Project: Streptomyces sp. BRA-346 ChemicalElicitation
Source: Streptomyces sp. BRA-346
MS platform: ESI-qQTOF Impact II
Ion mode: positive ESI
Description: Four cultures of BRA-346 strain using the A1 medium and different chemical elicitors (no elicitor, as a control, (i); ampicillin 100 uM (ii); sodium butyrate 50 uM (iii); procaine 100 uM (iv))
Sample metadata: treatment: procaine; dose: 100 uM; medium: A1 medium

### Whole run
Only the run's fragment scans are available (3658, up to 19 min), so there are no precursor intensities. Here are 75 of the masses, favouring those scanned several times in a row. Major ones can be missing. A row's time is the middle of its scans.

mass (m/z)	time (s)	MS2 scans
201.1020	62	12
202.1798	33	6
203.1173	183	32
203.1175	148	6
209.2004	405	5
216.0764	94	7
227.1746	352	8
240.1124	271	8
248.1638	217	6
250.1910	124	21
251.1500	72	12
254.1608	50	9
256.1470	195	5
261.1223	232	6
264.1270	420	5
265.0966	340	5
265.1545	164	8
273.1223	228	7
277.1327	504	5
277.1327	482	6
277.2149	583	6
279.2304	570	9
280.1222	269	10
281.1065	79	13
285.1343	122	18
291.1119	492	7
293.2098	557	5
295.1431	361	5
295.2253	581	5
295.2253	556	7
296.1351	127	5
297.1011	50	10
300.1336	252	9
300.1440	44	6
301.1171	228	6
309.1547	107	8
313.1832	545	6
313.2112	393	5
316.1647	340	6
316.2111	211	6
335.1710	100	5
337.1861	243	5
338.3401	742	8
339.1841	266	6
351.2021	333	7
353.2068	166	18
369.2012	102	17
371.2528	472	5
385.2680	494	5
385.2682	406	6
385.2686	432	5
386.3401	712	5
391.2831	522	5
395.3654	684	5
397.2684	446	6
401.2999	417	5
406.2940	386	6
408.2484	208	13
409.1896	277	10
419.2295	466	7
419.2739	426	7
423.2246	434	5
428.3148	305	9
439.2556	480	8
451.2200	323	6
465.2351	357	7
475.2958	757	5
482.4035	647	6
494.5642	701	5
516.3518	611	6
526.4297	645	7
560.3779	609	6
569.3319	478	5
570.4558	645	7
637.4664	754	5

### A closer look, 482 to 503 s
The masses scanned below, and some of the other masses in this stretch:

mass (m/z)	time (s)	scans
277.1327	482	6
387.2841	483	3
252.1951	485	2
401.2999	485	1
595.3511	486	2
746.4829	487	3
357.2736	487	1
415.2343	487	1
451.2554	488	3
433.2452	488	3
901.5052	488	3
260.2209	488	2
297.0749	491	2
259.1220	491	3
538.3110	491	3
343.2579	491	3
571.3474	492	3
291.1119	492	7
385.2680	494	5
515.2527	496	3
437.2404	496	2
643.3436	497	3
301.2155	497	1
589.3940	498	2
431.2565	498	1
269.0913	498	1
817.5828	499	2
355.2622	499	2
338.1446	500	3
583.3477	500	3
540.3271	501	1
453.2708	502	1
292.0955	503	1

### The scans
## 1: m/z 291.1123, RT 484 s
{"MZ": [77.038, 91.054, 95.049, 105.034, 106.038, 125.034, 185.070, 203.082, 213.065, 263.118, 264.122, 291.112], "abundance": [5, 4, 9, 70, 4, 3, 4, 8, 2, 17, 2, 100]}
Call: Ion C18H15N2O2+, likely [M+H]+ of C18H14N2O2; structure open.
Peak formulas, by exact mass: 291.112 C18H15N2O2+ precursor; 263.118 C17H15N2O+ (CO lost); 203.082 C11H11N2O2+ (C7H4 lost); 185.070 C11H9N2O+; 125.034 C5H5N2O2+; 105.034 C7H5O+; 95.049 C6H7O+; 91.054 C7H7+; 77.038 C6H5+

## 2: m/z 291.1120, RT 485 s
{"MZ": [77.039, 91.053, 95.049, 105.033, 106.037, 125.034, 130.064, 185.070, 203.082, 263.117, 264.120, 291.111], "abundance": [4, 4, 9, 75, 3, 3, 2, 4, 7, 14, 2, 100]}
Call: Ion C18H15N2O2+, likely [M+H]+ of C18H14N2O2; structure open.
Peak formulas, by exact mass: 291.111 C18H15N2O2+ precursor; 263.117 C17H15N2O+ (CO lost); 203.082 C11H11N2O2+ (C7H4 lost); 185.070 C11H9N2O+; 105.033 C7H5O+; 95.049 C6H7O+; 91.053 C7H7+; 77.039 C6H5+

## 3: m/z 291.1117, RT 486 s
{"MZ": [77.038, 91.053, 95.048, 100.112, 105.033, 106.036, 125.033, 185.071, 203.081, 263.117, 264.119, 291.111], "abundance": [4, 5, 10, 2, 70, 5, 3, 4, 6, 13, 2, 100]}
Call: Ion C18H15N2O2+, likely [M+H]+ of C18H14N2O2; structure open.
Peak formulas, by exact mass: 291.111 C18H15N2O2+ precursor; 263.117 C17H15N2O+ (CO lost); 203.081 C11H11N2O2+ (C7H4 lost); 185.071 C11H9N2O+; 105.033 C7H5O+; 95.048 C6H7O+; 91.053 C7H7+; 77.038 C6H5+

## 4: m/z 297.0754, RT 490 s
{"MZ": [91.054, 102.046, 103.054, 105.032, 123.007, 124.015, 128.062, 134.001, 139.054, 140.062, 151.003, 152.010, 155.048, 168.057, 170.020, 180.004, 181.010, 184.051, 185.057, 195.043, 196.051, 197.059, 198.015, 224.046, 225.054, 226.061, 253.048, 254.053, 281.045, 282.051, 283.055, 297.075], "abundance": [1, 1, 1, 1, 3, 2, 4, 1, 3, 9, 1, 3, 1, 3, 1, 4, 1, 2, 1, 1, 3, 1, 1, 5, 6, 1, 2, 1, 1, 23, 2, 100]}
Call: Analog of Negletein (COc1cc2oc(-c3ccccc3)cc(=O)c2c(O)c1O); mass difference +12.0000, +C. That gives C17H12O5 ([M+H]+). The link is tentative.
Peak formulas, by exact mass: 297.075 C17H13O5+ precursor; 282.051 C16H10O5+•; 281.045 C16H9O5+ (CH4 lost); 253.048 C15H9O4+ (C2H4O lost); 224.046 C14H8O3+•; 196.051 C13H8O2+•; 168.057 C12H8O+•; 155.048 C11H7O+; 152.010 C7H4O4+•; 140.062 C11H8+•; 128.062 C10H8+•; 105.032 C7H5O+; 103.054 C8H7+

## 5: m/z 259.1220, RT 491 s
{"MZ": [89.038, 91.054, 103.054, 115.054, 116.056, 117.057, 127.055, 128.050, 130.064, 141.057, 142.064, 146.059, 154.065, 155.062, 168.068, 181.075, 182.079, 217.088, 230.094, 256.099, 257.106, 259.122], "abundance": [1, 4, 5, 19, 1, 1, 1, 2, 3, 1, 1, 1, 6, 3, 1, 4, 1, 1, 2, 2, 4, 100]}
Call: Ion C18H15N2+, likely [M+H]+ of C18H14N2; structure open.
Peak formulas, by exact mass: 259.122 C18H15N2+ precursor; 181.075 C12H9N2+ (C6H6 lost); 154.065 C11H8N+; 130.064 C9H8N+; 128.050 C9H6N+; 115.054 C9H7+; 103.054 C8H7+; 91.054 C7H7+; 89.038 C7H5+

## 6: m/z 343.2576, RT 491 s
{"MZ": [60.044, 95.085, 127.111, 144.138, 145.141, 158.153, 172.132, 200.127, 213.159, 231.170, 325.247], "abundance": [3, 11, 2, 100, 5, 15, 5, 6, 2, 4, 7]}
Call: Ion C18H35N2O4+, likely [M+H]+ of C18H34N2O4; structure open.
Peak formulas, by exact mass: 325.247 C18H33N2O3+ (H2O lost); 200.127 C10H18NO3+; 172.132 C9H18NO2+; 158.153 C9H20NO+; 144.138 C8H18NO+; 95.085 C7H11+

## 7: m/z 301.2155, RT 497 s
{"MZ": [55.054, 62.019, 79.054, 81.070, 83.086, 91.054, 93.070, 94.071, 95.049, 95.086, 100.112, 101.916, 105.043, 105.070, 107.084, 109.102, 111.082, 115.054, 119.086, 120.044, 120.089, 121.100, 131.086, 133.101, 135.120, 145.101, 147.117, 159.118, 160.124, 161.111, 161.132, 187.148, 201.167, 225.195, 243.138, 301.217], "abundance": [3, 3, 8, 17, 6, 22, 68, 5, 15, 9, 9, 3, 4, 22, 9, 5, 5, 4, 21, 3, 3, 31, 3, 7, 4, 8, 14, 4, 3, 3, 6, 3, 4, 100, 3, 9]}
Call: The ion is C20H29O2+.
Peak formulas, by exact mass: 301.217 C20H29O2+ precursor; 161.132 C12H17+; 147.117 C11H15+; 145.101 C11H13+; 133.101 C10H13+; 121.100 C9H13+; 119.086 C9H11+; 115.054 C9H7+; 107.084 C8H11+; 105.070 C8H9+; 95.086 C7H11+; 95.049 C6H7O+; 93.070 C7H9+; 91.054 C7H7+; 83.086 C6H11+; 81.070 C6H9+; 79.054 C6H7+

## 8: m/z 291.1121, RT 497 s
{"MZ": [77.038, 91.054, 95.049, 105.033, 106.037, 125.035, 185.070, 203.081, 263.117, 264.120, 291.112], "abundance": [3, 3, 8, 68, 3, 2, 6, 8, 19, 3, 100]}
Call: Ion C18H15N2O2+, likely [M+H]+ of C18H14N2O2; structure open.
Peak formulas, by exact mass: 291.112 C18H15N2O2+ precursor; 263.117 C17H15N2O+ (CO lost); 203.081 C11H11N2O2+ (C7H4 lost); 185.070 C11H9N2O+; 105.033 C7H5O+; 95.049 C6H7O+; 91.054 C7H7+; 77.038 C6H5+

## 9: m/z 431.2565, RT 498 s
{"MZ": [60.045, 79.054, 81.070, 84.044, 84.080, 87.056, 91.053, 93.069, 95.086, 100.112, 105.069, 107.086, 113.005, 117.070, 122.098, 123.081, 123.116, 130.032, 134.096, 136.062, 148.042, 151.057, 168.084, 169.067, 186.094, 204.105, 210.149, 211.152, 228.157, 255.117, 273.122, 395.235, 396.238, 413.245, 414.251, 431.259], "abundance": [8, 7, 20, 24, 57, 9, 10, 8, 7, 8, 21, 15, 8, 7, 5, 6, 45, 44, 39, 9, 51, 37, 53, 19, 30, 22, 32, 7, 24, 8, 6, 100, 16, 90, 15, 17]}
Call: Losses from the precursor: H2O to 413.245, 2 H2O to 395.235. Candidate ion formulas, none certain: C21H39N2O5S+, score 0.58. If right, neutral C21H38N2O5S, [M+H]+. If C21H39N2O5S+: assigned product ions: 413.245 C21H37N2O4S+, 395.235 C21H35N2O3S+, 255.117 C12H19N2O2S+, 210.149 C12H20NO2+, 204.105 C9H18NO2S+, 186.094 C9H16NOS+, 169.067 C9H13OS+, 168.084 C9H14NS+, 151.057 C9H11S+, 148.042 C5H10NO2S+, 134.096 C9H12N+, 130.032 C5H8NOS+, 123.116 C9H15+, 123.081 C8H11O+, 117.070 C9H9+, 113.005 C5H5OS+, 107.086 C8H11+, 105.069 C8H9+, 100.112 C6H14N+, 95.086 C7H11+, 93.069 C7H9+, 91.053 C7H7+, 87.056 C3H7N2O+, 84.080 C5H10N+, 84.044 C4H6NO+, 81.070 C6H9+, 79.054 C6H7+, 60.045 C2H6NO+.

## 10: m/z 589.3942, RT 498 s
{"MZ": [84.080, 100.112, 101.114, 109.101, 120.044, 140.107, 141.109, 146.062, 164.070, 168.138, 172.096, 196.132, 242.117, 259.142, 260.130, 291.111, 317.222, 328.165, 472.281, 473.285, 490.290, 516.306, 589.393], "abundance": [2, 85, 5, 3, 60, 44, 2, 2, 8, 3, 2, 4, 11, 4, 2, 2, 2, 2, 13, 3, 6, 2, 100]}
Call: Fragments with one fitting formula: 100.112 C6H14N+. Candidate ion formulas, none certain: C30H58N2O7P+, score 0.09.

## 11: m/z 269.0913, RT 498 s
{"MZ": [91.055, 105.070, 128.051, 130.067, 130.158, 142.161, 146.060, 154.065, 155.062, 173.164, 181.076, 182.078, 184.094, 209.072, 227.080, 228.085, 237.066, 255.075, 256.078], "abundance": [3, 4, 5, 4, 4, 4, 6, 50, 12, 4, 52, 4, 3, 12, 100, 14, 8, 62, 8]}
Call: Ion C15H13N2O3+, likely [M+H]+ of C15H12N2O3; structure open.
Chance of each structure for C15H12N2O3 [M+H]+: COC(=O)c1cc2c([nH]c3ccccc32)c(C(C)=O)n1 (0.14); COC(=O)c1cc2c([nH]c3ccccc32)c(C=CO)n1 (in silico) (0.09); COC(=O)c1nc(C=O)c2[nH]c3ccccc3c2c1C (0.06); other (0.71)
Peak formulas, by exact mass: 255.075 C14H11N2O3+ (CH2 lost); 237.066 C14H9N2O2+ (CH4O lost); 227.080 C13H11N2O2+ (C2H2O lost); 209.072 C13H9N2O+ (C2H4O2 lost); 181.076 C12H9N2+ (C3H4O3 lost); 154.065 C11H8N+; 146.060 C9H8NO+

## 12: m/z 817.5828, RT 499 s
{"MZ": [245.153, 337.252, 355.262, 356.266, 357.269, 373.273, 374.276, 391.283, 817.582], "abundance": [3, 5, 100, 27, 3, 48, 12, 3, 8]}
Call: The ion is C48H81O10+. Class: Steroids and steroid derivatives.
Peak formulas, by exact mass: 817.582 C48H81O10+ precursor; 373.273 C24H37O3+; 355.262 C24H35O2+; 337.252 C24H33O+

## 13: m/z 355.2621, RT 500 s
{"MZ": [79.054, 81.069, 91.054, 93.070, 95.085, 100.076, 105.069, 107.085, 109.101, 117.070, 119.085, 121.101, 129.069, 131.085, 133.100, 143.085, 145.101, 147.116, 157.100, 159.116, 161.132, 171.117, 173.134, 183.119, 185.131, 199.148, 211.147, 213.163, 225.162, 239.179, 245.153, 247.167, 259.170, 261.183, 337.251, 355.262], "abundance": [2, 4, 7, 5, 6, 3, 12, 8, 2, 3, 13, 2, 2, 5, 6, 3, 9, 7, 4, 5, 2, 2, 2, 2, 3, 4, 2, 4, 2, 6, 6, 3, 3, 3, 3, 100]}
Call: The ion is C24H35O2+. Class: Steroids and steroid derivatives.
Peak formulas, by exact mass: 355.262 C24H35O2+ precursor; 337.251 C24H33O+ (H2O lost); 261.183 C17H25O2+ (C7H10 lost); 259.170 C17H23O2+ (C7H12 lost); 247.167 C16H23O2+; 245.153 C16H21O2+; 239.179 C18H23+; 225.162 C17H21+; 213.163 C16H21+; 211.147 C16H19+; 199.148 C15H19+; 185.131 C14H17+; 171.117 C13H15+; 161.132 C12H17+; 159.116 C12H15+; 157.100 C12H13+; 147.116 C11H15+; 145.101 C11H13+; 143.085 C11H11+; 133.100 C10H13+; 131.085 C10H11+; 129.069 C10H9+; 121.101 C9H13+; 119.085 C9H11+; 117.070 C9H9+; 109.101 C8H13+; 107.085 C8H11+; 105.069 C8H9+; 95.085 C7H11+; 93.070 C7H9+; 91.054 C7H7+; 81.069 C6H9+; 79.054 C6H7+

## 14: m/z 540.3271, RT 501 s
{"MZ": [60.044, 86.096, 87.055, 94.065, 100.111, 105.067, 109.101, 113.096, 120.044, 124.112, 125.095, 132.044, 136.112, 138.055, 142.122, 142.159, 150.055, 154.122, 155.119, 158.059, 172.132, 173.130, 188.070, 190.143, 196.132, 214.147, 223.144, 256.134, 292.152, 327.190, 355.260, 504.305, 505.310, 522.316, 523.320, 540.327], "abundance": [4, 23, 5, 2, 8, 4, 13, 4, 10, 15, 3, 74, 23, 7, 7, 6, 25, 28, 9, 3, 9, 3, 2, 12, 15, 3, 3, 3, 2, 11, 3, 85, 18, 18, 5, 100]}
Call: Losses from the precursor: H2O to 522.316, 2 H2O to 504.305. Fragments with one fitting formula: 142.159 C9H20N+, 136.112 C9H14N+, 124.112 C8H14N+, 109.101 C8H13+, 100.111 C6H14N+, 87.055 C3H7N2O+, 86.096 C5H12N+. Possible markers: 86.096 (leucine or isoleucine immonium). Candidate ion formulas, none certain: C30H47NNaO6+, score 0.08.

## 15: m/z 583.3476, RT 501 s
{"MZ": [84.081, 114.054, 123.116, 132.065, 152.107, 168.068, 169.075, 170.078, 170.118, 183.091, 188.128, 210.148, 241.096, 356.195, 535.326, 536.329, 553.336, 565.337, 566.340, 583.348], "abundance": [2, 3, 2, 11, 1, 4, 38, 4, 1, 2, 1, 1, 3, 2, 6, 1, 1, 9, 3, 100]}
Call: Losses from the precursor: H2O to 565.337. Fragments with one fitting formula: 132.065 C5H10NO3+, 114.054 C5H8NO2+. Candidate ion formulas, none certain: C32H47N4O6+, score 0.19.

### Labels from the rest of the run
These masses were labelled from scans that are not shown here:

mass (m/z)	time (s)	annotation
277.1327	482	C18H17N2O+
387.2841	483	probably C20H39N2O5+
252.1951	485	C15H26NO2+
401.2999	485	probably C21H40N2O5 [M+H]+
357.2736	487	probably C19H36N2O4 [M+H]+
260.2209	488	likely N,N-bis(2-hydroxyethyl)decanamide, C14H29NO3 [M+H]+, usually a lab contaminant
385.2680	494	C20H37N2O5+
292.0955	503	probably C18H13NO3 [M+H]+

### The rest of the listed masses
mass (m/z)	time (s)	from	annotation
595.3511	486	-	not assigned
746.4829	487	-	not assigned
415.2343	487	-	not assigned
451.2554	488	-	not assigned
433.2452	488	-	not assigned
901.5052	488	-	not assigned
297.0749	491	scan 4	probably C17H12O5 [M+H]+
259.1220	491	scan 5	probably C18H14N2 [M+H]+
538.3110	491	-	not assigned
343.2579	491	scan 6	probably C18H34N2O4 [M+H]+
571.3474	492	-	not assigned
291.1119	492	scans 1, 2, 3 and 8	probably C18H14N2O2 [M+H]+
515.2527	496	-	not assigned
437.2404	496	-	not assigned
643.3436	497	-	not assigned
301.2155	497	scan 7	C20H29O2+
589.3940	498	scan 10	not assigned
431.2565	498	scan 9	not assigned
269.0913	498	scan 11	probably C15H12N2O3 [M+H]+
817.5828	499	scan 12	C48H81O10+
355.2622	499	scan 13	C24H35O2+
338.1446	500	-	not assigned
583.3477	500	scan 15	not assigned
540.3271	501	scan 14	not assigned
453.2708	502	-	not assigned